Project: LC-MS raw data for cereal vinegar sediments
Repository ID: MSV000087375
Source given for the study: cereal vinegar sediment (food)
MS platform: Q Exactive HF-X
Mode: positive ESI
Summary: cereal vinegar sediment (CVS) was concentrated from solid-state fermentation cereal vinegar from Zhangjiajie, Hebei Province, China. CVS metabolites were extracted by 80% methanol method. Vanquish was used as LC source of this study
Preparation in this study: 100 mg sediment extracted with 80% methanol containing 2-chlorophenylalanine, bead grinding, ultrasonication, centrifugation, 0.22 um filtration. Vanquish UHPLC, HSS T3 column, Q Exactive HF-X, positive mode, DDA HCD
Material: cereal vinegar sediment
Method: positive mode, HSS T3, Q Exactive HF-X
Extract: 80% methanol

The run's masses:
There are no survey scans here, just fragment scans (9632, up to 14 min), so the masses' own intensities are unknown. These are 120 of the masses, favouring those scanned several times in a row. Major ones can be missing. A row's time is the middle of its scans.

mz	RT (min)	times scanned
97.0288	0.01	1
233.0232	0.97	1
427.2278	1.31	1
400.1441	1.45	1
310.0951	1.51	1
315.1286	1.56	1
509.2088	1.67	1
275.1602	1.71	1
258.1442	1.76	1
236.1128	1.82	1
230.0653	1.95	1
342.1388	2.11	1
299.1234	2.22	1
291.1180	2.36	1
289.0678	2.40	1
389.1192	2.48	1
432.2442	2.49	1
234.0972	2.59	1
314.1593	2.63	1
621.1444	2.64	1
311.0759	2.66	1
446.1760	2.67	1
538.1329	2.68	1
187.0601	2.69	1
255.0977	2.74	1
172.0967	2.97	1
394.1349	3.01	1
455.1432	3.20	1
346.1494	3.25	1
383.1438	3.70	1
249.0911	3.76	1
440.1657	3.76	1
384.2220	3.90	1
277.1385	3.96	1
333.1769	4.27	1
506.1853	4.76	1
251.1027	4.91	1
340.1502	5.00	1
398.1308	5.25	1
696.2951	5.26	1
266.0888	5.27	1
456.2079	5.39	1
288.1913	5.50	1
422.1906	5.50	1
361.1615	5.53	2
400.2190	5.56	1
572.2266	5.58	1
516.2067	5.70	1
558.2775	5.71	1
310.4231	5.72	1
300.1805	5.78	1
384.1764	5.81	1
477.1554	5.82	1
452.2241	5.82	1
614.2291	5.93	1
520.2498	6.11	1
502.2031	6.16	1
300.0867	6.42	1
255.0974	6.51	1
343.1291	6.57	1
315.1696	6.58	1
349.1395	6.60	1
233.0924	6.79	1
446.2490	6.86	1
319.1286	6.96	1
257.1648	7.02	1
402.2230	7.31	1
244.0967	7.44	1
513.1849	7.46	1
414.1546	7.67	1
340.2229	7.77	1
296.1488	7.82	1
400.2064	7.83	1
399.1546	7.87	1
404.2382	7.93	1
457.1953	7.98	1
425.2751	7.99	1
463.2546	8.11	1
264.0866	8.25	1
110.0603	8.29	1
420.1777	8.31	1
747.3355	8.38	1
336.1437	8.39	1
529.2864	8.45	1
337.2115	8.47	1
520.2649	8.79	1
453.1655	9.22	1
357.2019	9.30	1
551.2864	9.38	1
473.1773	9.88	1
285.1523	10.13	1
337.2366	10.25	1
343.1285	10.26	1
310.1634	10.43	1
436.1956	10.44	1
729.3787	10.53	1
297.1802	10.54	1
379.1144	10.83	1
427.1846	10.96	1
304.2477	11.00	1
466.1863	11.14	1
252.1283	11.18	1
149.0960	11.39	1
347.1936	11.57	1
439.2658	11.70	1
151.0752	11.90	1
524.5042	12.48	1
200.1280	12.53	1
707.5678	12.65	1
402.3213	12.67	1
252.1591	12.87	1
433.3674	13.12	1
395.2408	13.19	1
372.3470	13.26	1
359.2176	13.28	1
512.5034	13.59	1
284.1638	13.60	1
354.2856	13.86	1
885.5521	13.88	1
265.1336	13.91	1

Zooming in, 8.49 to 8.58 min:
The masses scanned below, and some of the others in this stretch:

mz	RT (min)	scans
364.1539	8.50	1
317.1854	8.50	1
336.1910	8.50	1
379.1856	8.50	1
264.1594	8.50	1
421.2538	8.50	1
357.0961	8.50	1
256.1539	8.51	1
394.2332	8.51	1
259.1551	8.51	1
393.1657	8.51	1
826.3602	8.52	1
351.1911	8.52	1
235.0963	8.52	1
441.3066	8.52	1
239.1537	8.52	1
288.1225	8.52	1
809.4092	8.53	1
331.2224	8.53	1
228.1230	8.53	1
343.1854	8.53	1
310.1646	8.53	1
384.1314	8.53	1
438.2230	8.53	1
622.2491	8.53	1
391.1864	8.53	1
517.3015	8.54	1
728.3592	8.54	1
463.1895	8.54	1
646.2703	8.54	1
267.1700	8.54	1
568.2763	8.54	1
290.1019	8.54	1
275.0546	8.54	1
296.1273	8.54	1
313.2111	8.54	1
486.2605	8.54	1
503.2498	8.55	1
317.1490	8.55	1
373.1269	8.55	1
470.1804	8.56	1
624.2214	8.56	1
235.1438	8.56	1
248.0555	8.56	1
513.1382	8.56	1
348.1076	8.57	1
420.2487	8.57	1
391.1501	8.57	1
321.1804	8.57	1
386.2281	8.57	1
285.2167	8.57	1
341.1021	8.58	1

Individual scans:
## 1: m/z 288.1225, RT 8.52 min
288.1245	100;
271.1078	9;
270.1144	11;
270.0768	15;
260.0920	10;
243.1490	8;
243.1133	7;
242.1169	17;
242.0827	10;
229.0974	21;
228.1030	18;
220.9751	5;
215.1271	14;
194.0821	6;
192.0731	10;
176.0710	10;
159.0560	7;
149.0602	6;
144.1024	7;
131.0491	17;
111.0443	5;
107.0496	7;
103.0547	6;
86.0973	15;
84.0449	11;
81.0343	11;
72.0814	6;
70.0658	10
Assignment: Best ion formula, uncertain: C16H18NO4+.
Assigned peaks: 288.1245: precursor | 270.1144: C16H16NO3+ loss of H2O | 260.0920: C14H14NO4+ loss of C2H4 | 242.0827: C14H12NO3+ loss of C2H6O | 228.1030: C14H14NO2+ loss of C2H4O2 | 194.0821: C10H12NO3+ loss of C6H6O | 176.0710: C10H10NO2+ | 149.0602: C9H9O2+ | 131.0491: C9H7O+ | 111.0443: C6H7O2+ | 107.0496: C7H7O+ | 103.0547: C8H7+ | 86.0973: C5H12N+ | 84.0449: C4H6NO+ | 81.0343: C5H5O+ | 72.0814: C4H10N+ | 70.0658: C4H8N+
Chance of each structure for C16H17NO4 [M+H]+: Noroxymorphone, O=C1CCC2(O)C3Cc4ccc(O)c5c4C2(CCN3)C1O5 (31%) | CCOC(=O)c1ccc2c(c1)C1C=CCC1C(C(=O)O)N2 (8%) | none of these (61%)

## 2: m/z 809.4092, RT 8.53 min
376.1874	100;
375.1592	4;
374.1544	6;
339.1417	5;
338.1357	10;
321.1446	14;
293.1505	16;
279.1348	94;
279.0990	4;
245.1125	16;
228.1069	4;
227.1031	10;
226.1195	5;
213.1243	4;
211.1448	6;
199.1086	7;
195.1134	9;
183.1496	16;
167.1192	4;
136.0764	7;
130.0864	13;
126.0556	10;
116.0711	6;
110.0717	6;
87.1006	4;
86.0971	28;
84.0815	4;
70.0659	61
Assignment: Fragments with one fitting formula: 136.0764 C8H10NO+, 130.0864 C6H12NO2+, 126.0556 C6H8NO2+, 116.0711 C5H10NO2+, 110.0717 C5H8N3+, 86.0971 C5H12N+, 70.0659 C4H8N+. Often a marker: 86.0971 (leucine or isoleucine immonium), 70.0659 (proline immonium); isomers are possible.

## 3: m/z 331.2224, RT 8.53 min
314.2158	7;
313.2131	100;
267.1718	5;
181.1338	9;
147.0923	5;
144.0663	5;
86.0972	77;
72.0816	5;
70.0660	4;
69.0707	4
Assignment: Ion C16H31N2O5+, likely [M+H]+ of C16H30N2O5; structure open.
Assigned peaks: 313.2131: C16H29N2O4+ loss of H2O | 267.1718: C14H23N2O3+ | 181.1338: C10H17N2O+ | 147.0923: C9H11N2+ | 144.0663: C6H10NO3+ | 86.0972: C5H12N+ | 72.0816: C4H10N+ | 69.0707: C5H9+

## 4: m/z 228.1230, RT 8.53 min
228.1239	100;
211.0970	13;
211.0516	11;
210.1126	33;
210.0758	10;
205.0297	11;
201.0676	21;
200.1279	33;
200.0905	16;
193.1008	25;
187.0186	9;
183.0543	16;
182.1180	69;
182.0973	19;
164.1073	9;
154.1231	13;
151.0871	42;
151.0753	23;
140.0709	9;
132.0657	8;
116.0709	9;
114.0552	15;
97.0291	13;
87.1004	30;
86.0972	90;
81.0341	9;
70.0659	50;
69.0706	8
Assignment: Ion C11H18NO4+, likely [M+H]+ of C11H17NO4; structure open. Class: Carboxylic acids and derivatives.
Assigned peaks: 228.1239: precursor | 211.0970: C11H15O4+ loss of NH3 | 210.1126: C11H16NO3+ loss of H2O | 182.1180: C10H16NO2+ loss of CH2O2 | 164.1073: C10H14NO+ loss of CH2O2 + H2O | 154.1231: C9H16NO+ loss of C2H2O3 | 151.0753: C9H11O2+ loss of C2H7NO2 | 140.0709: C7H10NO2+ loss of C4H8O2 | 132.0657: C5H10NO3+ loss of C6H8O | 116.0709: C5H10NO2+ | 114.0552: C5H8NO2+ | 97.0291: C5H5O2+ | 86.0972: C5H12N+ | 81.0341: C5H5O+ | 70.0659: C4H8N+ | 69.0706: C5H9+

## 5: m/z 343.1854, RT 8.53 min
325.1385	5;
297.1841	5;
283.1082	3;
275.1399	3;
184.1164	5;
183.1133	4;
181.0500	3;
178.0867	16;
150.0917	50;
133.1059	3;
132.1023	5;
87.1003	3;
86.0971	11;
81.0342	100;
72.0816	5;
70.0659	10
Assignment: Ion C16H27N2O6+, likely [M+H]+ of C16H26N2O6; structure open. This scan alone may not settle the call.
Assigned peaks: 178.0867: C10H12NO2+ | 150.0917: C9H12NO+ | 132.1023: C6H14NO2+ | 86.0971: C5H12N+ | 81.0342: C5H5O+ | 72.0816: C4H10N+ | 70.0659: C4H8N+

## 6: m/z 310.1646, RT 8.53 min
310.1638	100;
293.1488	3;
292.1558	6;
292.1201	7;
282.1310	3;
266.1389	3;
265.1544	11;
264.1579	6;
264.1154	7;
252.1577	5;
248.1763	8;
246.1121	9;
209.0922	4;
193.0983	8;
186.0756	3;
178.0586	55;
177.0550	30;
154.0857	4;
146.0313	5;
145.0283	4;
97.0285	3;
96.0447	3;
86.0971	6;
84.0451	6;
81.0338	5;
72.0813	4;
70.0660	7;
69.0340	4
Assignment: Precursor loses H2O to 292.1558. Fragments with one fitting formula: 97.0285 C5H5O2+, 96.0447 C5H6NO+, 86.0971 C5H12N+, 84.0451 C4H6NO+, 81.0338 C5H5O+, 72.0813 C4H10N+, 69.0340 C4H5O+.

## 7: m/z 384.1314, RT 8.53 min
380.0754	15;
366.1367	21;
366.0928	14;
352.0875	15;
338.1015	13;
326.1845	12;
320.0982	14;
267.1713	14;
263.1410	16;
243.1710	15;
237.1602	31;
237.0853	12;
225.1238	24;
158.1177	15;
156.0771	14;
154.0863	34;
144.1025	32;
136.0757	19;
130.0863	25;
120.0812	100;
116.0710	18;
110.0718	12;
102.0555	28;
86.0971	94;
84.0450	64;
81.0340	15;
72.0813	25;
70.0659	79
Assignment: Fragments with one fitting formula: 156.0771 C6H10N3O2+, 144.1025 C7H14NO2+, 120.0812 C8H10N+, 116.0710 C5H10NO2+, 110.0718 C5H8N3+, 102.0555 C4H8NO2+, 86.0971 C5H12N+, 84.0450 C4H6NO+, 81.0340 C5H5O+, 72.0813 C4H10N+, 70.0659 C4H8N+. Often a marker: 120.0812 (phenylalanine immonium), 86.0971 (leucine or isoleucine immonium), 84.0450 (glutamate or glutamine fragment); isomers are possible.

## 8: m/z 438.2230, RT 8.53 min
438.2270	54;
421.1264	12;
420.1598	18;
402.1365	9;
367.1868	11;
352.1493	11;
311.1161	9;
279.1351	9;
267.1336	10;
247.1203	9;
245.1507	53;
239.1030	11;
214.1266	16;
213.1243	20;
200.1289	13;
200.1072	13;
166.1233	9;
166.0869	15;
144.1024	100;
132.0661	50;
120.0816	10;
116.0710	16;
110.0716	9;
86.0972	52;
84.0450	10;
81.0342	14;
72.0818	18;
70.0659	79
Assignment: Best ion formula, uncertain: C21H32N3O7+.
Assigned peaks: 438.2270: precursor | 367.1868: C18H27N2O6+ loss of C3H5NO | 279.1351: C14H19N2O4+ | 245.1507: C11H21N2O4+ | 239.1030: C11H15N2O4+ | 213.1243: C10H17N2O3+ | 200.1289: C10H18NO3+ | 200.1072: C13H14NO+ | 166.1233: C10H16NO+ | 166.0869: C9H12NO2+ | 144.1024: C7H14NO2+ | 132.0661: C5H10NO3+ | 120.0816: C8H10N+ | 116.0710: C5H10NO2+ | 110.0716: C5H8N3+ | 86.0972: C5H12N+ | 84.0450: C4H6NO+ | 81.0342: C5H5O+ | 72.0818: C4H10N+ | 70.0659: C4H8N+

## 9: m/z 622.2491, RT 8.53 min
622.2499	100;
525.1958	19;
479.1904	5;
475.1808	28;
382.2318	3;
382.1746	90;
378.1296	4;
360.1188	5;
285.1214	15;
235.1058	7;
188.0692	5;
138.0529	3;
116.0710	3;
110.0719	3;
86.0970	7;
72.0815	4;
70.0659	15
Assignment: Fragments with one fitting formula: 86.0970 C5H12N+, 70.0659 C4H8N+. Often a marker: 70.0659 (proline immonium); isomers are possible.

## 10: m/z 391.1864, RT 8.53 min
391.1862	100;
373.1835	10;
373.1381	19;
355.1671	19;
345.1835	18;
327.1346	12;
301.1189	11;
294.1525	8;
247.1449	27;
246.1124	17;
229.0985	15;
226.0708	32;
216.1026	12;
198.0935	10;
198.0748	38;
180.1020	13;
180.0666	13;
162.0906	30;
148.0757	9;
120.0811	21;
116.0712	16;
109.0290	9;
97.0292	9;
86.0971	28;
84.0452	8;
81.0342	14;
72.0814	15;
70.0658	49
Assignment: Best ion formula, uncertain: C20H27N2O6+.
Assigned peaks: 391.1862: precursor | 355.1671: C20H23N2O4+ loss of 2 H2O | 345.1835: C19H25N2O4+ loss of CH2O2 | 327.1346: C18H19N2O4+ | 301.1189: C16H17N2O4+ loss of C4H10O2 | 247.1449: C14H19N2O2+ | 229.0985: C13H13N2O2+ | 216.1026: C13H14NO2+ | 180.1020: C10H14NO2+ | 180.0666: C9H10NO3+ | 148.0757: C9H10NO+ | 120.0811: C8H10N+ | 116.0712: C5H10NO2+ | 109.0290: C6H5O2+ | 97.0292: C5H5O2+ | 86.0971: C5H12N+ | 84.0452: C4H6NO+ | 81.0342: C5H5O+ | 72.0814: C4H10N+ | 70.0658: C4H8N+

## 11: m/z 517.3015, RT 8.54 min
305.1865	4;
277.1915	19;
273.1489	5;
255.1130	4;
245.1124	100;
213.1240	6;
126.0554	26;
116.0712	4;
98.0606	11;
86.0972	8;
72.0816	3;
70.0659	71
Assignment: Fragments with one fitting formula: 126.0554 C6H8NO2+, 98.0606 C5H8NO+, 86.0972 C5H12N+, 70.0659 C4H8N+. Often a marker: 70.0659 (proline immonium); isomers are possible.

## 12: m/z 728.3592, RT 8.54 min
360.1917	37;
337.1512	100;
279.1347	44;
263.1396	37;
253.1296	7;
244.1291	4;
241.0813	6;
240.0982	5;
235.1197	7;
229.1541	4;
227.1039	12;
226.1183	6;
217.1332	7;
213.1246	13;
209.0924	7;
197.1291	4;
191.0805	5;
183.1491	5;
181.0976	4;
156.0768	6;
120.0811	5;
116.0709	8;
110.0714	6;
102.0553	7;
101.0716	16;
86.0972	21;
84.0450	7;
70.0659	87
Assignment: Fragments with one fitting formula: 116.0709 C5H10NO2+, 110.0714 C5H8N3+, 102.0553 C4H8NO2+, 101.0716 C4H9N2O+, 86.0972 C5H12N+, 84.0450 C4H6NO+, 70.0659 C4H8N+. Often a marker: 86.0972 (leucine or isoleucine immonium), 70.0659 (proline immonium); isomers are possible.

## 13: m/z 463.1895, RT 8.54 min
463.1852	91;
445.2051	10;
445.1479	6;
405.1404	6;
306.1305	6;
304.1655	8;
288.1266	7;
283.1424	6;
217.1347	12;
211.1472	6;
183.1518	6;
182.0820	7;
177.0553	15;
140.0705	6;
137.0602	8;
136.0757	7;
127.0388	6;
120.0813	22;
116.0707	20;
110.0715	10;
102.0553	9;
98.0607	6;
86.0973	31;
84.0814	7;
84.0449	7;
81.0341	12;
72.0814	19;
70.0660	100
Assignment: Candidate ion formulas, none certain: C26H28ClN4O2+, score 0.54. The first would be C26H27ClN4O2 as [M+H]+. Assuming C26H28ClN4O2+: fragment formulas: 288.1266 C16H19ClN3+, 217.1347 C13H17N2O+, 177.0553 C5H10ClN4O+, 140.0705 C7H10NO2+, 136.0757 C8H10NO+, 120.0813 C8H10N+, 116.0707 C5H10NO2+, 110.0715 C5H8N3+, 102.0553 C4H8NO2+, 98.0607 C5H8NO+, 86.0973 C5H12N+, 84.0814 C5H10N+, 84.0449 C4H6NO+, 81.0341 C5H5O+, 72.0814 C4H10N+, 70.0660 C4H8N+.

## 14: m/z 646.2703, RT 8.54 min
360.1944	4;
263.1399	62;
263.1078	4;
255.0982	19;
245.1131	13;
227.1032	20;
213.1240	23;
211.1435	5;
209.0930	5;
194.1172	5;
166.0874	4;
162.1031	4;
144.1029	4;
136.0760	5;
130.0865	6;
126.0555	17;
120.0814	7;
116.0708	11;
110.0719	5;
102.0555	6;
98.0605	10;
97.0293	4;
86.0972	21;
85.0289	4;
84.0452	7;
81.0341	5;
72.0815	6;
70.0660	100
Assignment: Fragments with one fitting formula: 130.0865 C6H12NO2+, 126.0555 C6H8NO2+, 120.0814 C8H10N+, 116.0708 C5H10NO2+, 110.0719 C5H8N3+, 102.0555 C4H8NO2+, 98.0605 C5H8NO+, 86.0972 C5H12N+, 84.0452 C4H6NO+, 72.0815 C4H10N+, 70.0660 C4H8N+. Often a marker: 86.0972 (leucine or isoleucine immonium), 70.0660 (proline immonium); isomers are possible.

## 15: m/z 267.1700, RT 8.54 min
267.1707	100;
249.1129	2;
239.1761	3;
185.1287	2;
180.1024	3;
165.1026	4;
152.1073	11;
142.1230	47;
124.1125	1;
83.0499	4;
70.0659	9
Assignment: Composition C14H23N2O3+; not identified further. Class: Carboxylic acids and derivatives.
Assigned peaks: 267.1707: precursor | 239.1761: C13H23N2O2+ loss of CO | 185.1287: C9H17N2O2+ loss of C5H6O | 180.1024: C10H14NO2+ loss of C4H9NO | 165.1026: C9H13N2O+ | 152.1073: C9H14NO+ | 142.1230: C8H16NO+ | 83.0499: C5H7O+ | 70.0659: C4H8N+

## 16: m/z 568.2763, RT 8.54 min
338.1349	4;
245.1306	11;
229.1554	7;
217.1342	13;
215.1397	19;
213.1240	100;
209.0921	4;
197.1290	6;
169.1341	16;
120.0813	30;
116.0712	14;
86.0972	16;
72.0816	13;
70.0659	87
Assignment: Ion C29H38N5O7+, likely [M+H]+ of C29H37N5O7; structure open.
Assigned peaks: 245.1306: C14H17N2O2+ | 229.1554: C11H21N2O3+ | 217.1342: C13H17N2O+ | 215.1397: C10H19N2O3+ | 213.1240: C10H17N2O3+ | 197.1290: C10H17N2O2+ | 169.1341: C9H17N2O+ | 120.0813: C8H10N+ | 116.0712: C5H10NO2+ | 86.0972: C5H12N+ | 72.0816: C4H10N+ | 70.0659: C4H8N+
Chance of each structure for C29H37N5O7 [M+H]+: O=C1CCC(C(=O)N2CCCC2C(=O)NC(Cc2ccccc2)C(=O)N2CCCC2C(=O)N2CCCC2C(=O)O)N1 (in silico) (21%) | none of these (79%)

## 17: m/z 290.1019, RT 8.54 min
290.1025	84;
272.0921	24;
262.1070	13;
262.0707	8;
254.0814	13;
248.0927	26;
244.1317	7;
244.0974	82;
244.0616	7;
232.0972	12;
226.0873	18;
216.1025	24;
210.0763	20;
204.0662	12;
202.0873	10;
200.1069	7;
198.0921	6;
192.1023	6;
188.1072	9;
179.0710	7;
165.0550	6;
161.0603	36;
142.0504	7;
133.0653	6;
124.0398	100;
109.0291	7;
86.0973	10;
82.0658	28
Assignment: Ion C15H16NO5+, likely [M+H]+ of C15H15NO5; structure open.
Assigned peaks: 290.1025: precursor | 272.0921: C15H14NO4+ loss of H2O | 254.0814: C15H12NO3+ loss of 2 H2O | 248.0927: C13H14NO4+ loss of C2H2O | 244.0974: C14H14NO3+ loss of CH2O2 | 244.0616: C13H10NO4+ loss of C2H6O | 232.0972: C13H14NO3+ loss of C2H2O2 | 226.0873: C14H12NO2+ loss of CH2O2 + H2O | 216.1025: C13H14NO2+ loss of C2H2O3 | 210.0763: C10H12NO4+ loss of C5H4O | 204.0662: C11H10NO3+ loss of C4H6O2 | 202.0873: C12H12NO2+ loss of C3H4O3 | 200.1069: C13H14NO+ loss of C2H2O4 | 198.0921: C13H12NO+ loss of C2H4O4 | 192.1023: C11H14NO2+ loss of C4H2O3 | 188.1072: C12H14NO+ | 179.0710: C10H11O3+ | 165.0550: C9H9O3+ | 161.0603: C10H9O2+ | 142.0504: C6H8NO3+ | 133.0653: C9H9O+ | 124.0398: C6H6NO2+ | 109.0291: C6H5O2+ | 82.0658: C5H8N+

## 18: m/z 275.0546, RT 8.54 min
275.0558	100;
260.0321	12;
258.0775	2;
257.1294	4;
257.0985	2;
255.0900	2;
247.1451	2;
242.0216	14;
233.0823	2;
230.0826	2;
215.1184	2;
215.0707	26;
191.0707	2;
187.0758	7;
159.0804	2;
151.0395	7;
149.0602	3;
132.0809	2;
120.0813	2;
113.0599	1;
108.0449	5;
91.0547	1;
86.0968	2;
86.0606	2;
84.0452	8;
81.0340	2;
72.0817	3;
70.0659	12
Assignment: Likely calcium adduct ion: CaC8H15N2O6+.

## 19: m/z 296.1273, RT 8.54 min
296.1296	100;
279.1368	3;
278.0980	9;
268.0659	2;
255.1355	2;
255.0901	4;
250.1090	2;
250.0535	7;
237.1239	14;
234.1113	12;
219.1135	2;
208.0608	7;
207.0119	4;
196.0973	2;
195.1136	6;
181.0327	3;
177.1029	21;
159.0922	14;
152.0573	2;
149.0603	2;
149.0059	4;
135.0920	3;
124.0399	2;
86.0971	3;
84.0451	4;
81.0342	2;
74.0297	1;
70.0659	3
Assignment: Fragments with one fitting formula: 159.0922 C10H11N2+, 135.0920 C8H11N2+, 124.0399 C6H6NO2+, 86.0971 C5H12N+, 84.0451 C4H6NO+, 81.0342 C5H5O+, 70.0659 C4H8N+. Often a marker: 159.0922 (tryptophan immonium), 84.0451 (glutamate or glutamine fragment), 70.0659 (proline immonium); isomers are possible.

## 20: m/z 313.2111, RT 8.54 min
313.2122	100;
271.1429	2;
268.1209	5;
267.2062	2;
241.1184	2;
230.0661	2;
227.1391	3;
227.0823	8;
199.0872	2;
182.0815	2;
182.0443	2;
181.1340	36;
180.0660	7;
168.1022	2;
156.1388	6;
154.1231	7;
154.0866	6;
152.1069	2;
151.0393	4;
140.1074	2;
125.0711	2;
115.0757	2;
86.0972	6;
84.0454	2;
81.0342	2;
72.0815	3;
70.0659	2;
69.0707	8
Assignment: Best ion formula, uncertain: C16H29N2O4+.
Assigned peaks: 313.2122: precursor | 227.1391: C11H19N2O3+ loss of C5H10O | 182.0815: C9H12NO3+ | 181.1340: C10H17N2O+ | 168.1022: C9H14NO2+ | 156.1388: C9H18NO+ | 154.1231: C9H16NO+ | 154.0866: C8H12NO2+ | 152.1069: C9H14NO+ | 151.0393: C8H7O3+ | 140.1074: C8H14NO+ | 125.0711: C6H9N2O+ | 115.0757: C6H11O2+ | 86.0972: C5H12N+ | 84.0454: C4H6NO+ | 81.0342: C5H5O+ | 72.0815: C4H10N+ | 70.0659: C4H8N+ | 69.0707: C5H9+

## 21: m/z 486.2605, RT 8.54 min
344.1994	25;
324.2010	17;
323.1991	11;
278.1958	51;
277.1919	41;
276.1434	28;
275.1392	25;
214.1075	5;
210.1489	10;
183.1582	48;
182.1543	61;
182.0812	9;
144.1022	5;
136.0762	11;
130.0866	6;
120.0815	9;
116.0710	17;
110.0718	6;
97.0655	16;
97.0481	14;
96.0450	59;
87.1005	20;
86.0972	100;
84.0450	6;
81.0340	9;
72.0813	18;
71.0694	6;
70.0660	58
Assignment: Fragments with one fitting formula: 136.0762 C8H10NO+, 130.0866 C6H12NO2+, 120.0815 C8H10N+, 116.0710 C5H10NO2+, 110.0718 C5H8N3+, 97.0655 C6H9O+, 96.0450 C5H6NO+, 86.0972 C5H12N+, 84.0450 C4H6NO+, 81.0340 C5H5O+, 72.0813 C4H10N+, 70.0660 C4H8N+. Often a marker: 86.0972 (leucine or isoleucine immonium), 70.0660 (proline immonium); isomers are possible.

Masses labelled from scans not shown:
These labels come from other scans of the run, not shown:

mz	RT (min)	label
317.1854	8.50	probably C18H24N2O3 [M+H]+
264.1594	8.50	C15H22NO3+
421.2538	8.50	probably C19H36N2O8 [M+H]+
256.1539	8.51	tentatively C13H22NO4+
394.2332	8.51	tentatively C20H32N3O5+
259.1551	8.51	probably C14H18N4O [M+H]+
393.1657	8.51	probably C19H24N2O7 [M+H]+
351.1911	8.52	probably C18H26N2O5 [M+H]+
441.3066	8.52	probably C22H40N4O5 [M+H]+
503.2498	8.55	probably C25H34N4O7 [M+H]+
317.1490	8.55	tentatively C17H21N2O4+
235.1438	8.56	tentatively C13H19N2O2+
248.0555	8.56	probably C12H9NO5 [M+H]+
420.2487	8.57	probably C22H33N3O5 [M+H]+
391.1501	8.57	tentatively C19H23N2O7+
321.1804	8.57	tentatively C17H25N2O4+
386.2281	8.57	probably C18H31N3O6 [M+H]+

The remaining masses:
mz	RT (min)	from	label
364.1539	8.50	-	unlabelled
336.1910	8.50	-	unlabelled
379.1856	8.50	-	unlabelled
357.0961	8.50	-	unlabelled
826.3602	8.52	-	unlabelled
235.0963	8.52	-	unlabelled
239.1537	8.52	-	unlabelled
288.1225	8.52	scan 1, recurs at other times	tentatively C16H18NO4+ (perhaps background, or a peak's tail)
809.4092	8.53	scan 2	unlabelled
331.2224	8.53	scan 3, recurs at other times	probably C16H30N2O5 [M+H]+ (perhaps background, or a peak's tail)
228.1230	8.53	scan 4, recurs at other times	probably C11H17NO4 [M+H]+ (perhaps background, or a peak's tail)
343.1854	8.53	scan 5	probably C16H26N2O6 [M+H]+
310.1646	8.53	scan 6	unlabelled
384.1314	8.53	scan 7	unlabelled
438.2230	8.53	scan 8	tentatively C21H32N3O7+
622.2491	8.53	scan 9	unlabelled
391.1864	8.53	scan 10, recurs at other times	tentatively C20H27N2O6+ (perhaps background, or a peak's tail)
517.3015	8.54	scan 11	unlabelled
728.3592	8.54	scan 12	unlabelled
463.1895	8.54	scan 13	unlabelled
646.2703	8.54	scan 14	unlabelled
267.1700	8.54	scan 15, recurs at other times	C14H23N2O3+ (perhaps background, or a peak's tail)
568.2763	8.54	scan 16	probably C29H37N5O7 [M+H]+
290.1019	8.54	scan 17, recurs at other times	probably C15H15NO5 [M+H]+ (perhaps background, or a peak's tail)
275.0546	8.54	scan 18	probably a calcium adduct ion
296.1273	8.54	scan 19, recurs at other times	unlabelled (perhaps background, or a peak's tail)
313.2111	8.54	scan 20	tentatively C16H29N2O4+
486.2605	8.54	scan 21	unlabelled
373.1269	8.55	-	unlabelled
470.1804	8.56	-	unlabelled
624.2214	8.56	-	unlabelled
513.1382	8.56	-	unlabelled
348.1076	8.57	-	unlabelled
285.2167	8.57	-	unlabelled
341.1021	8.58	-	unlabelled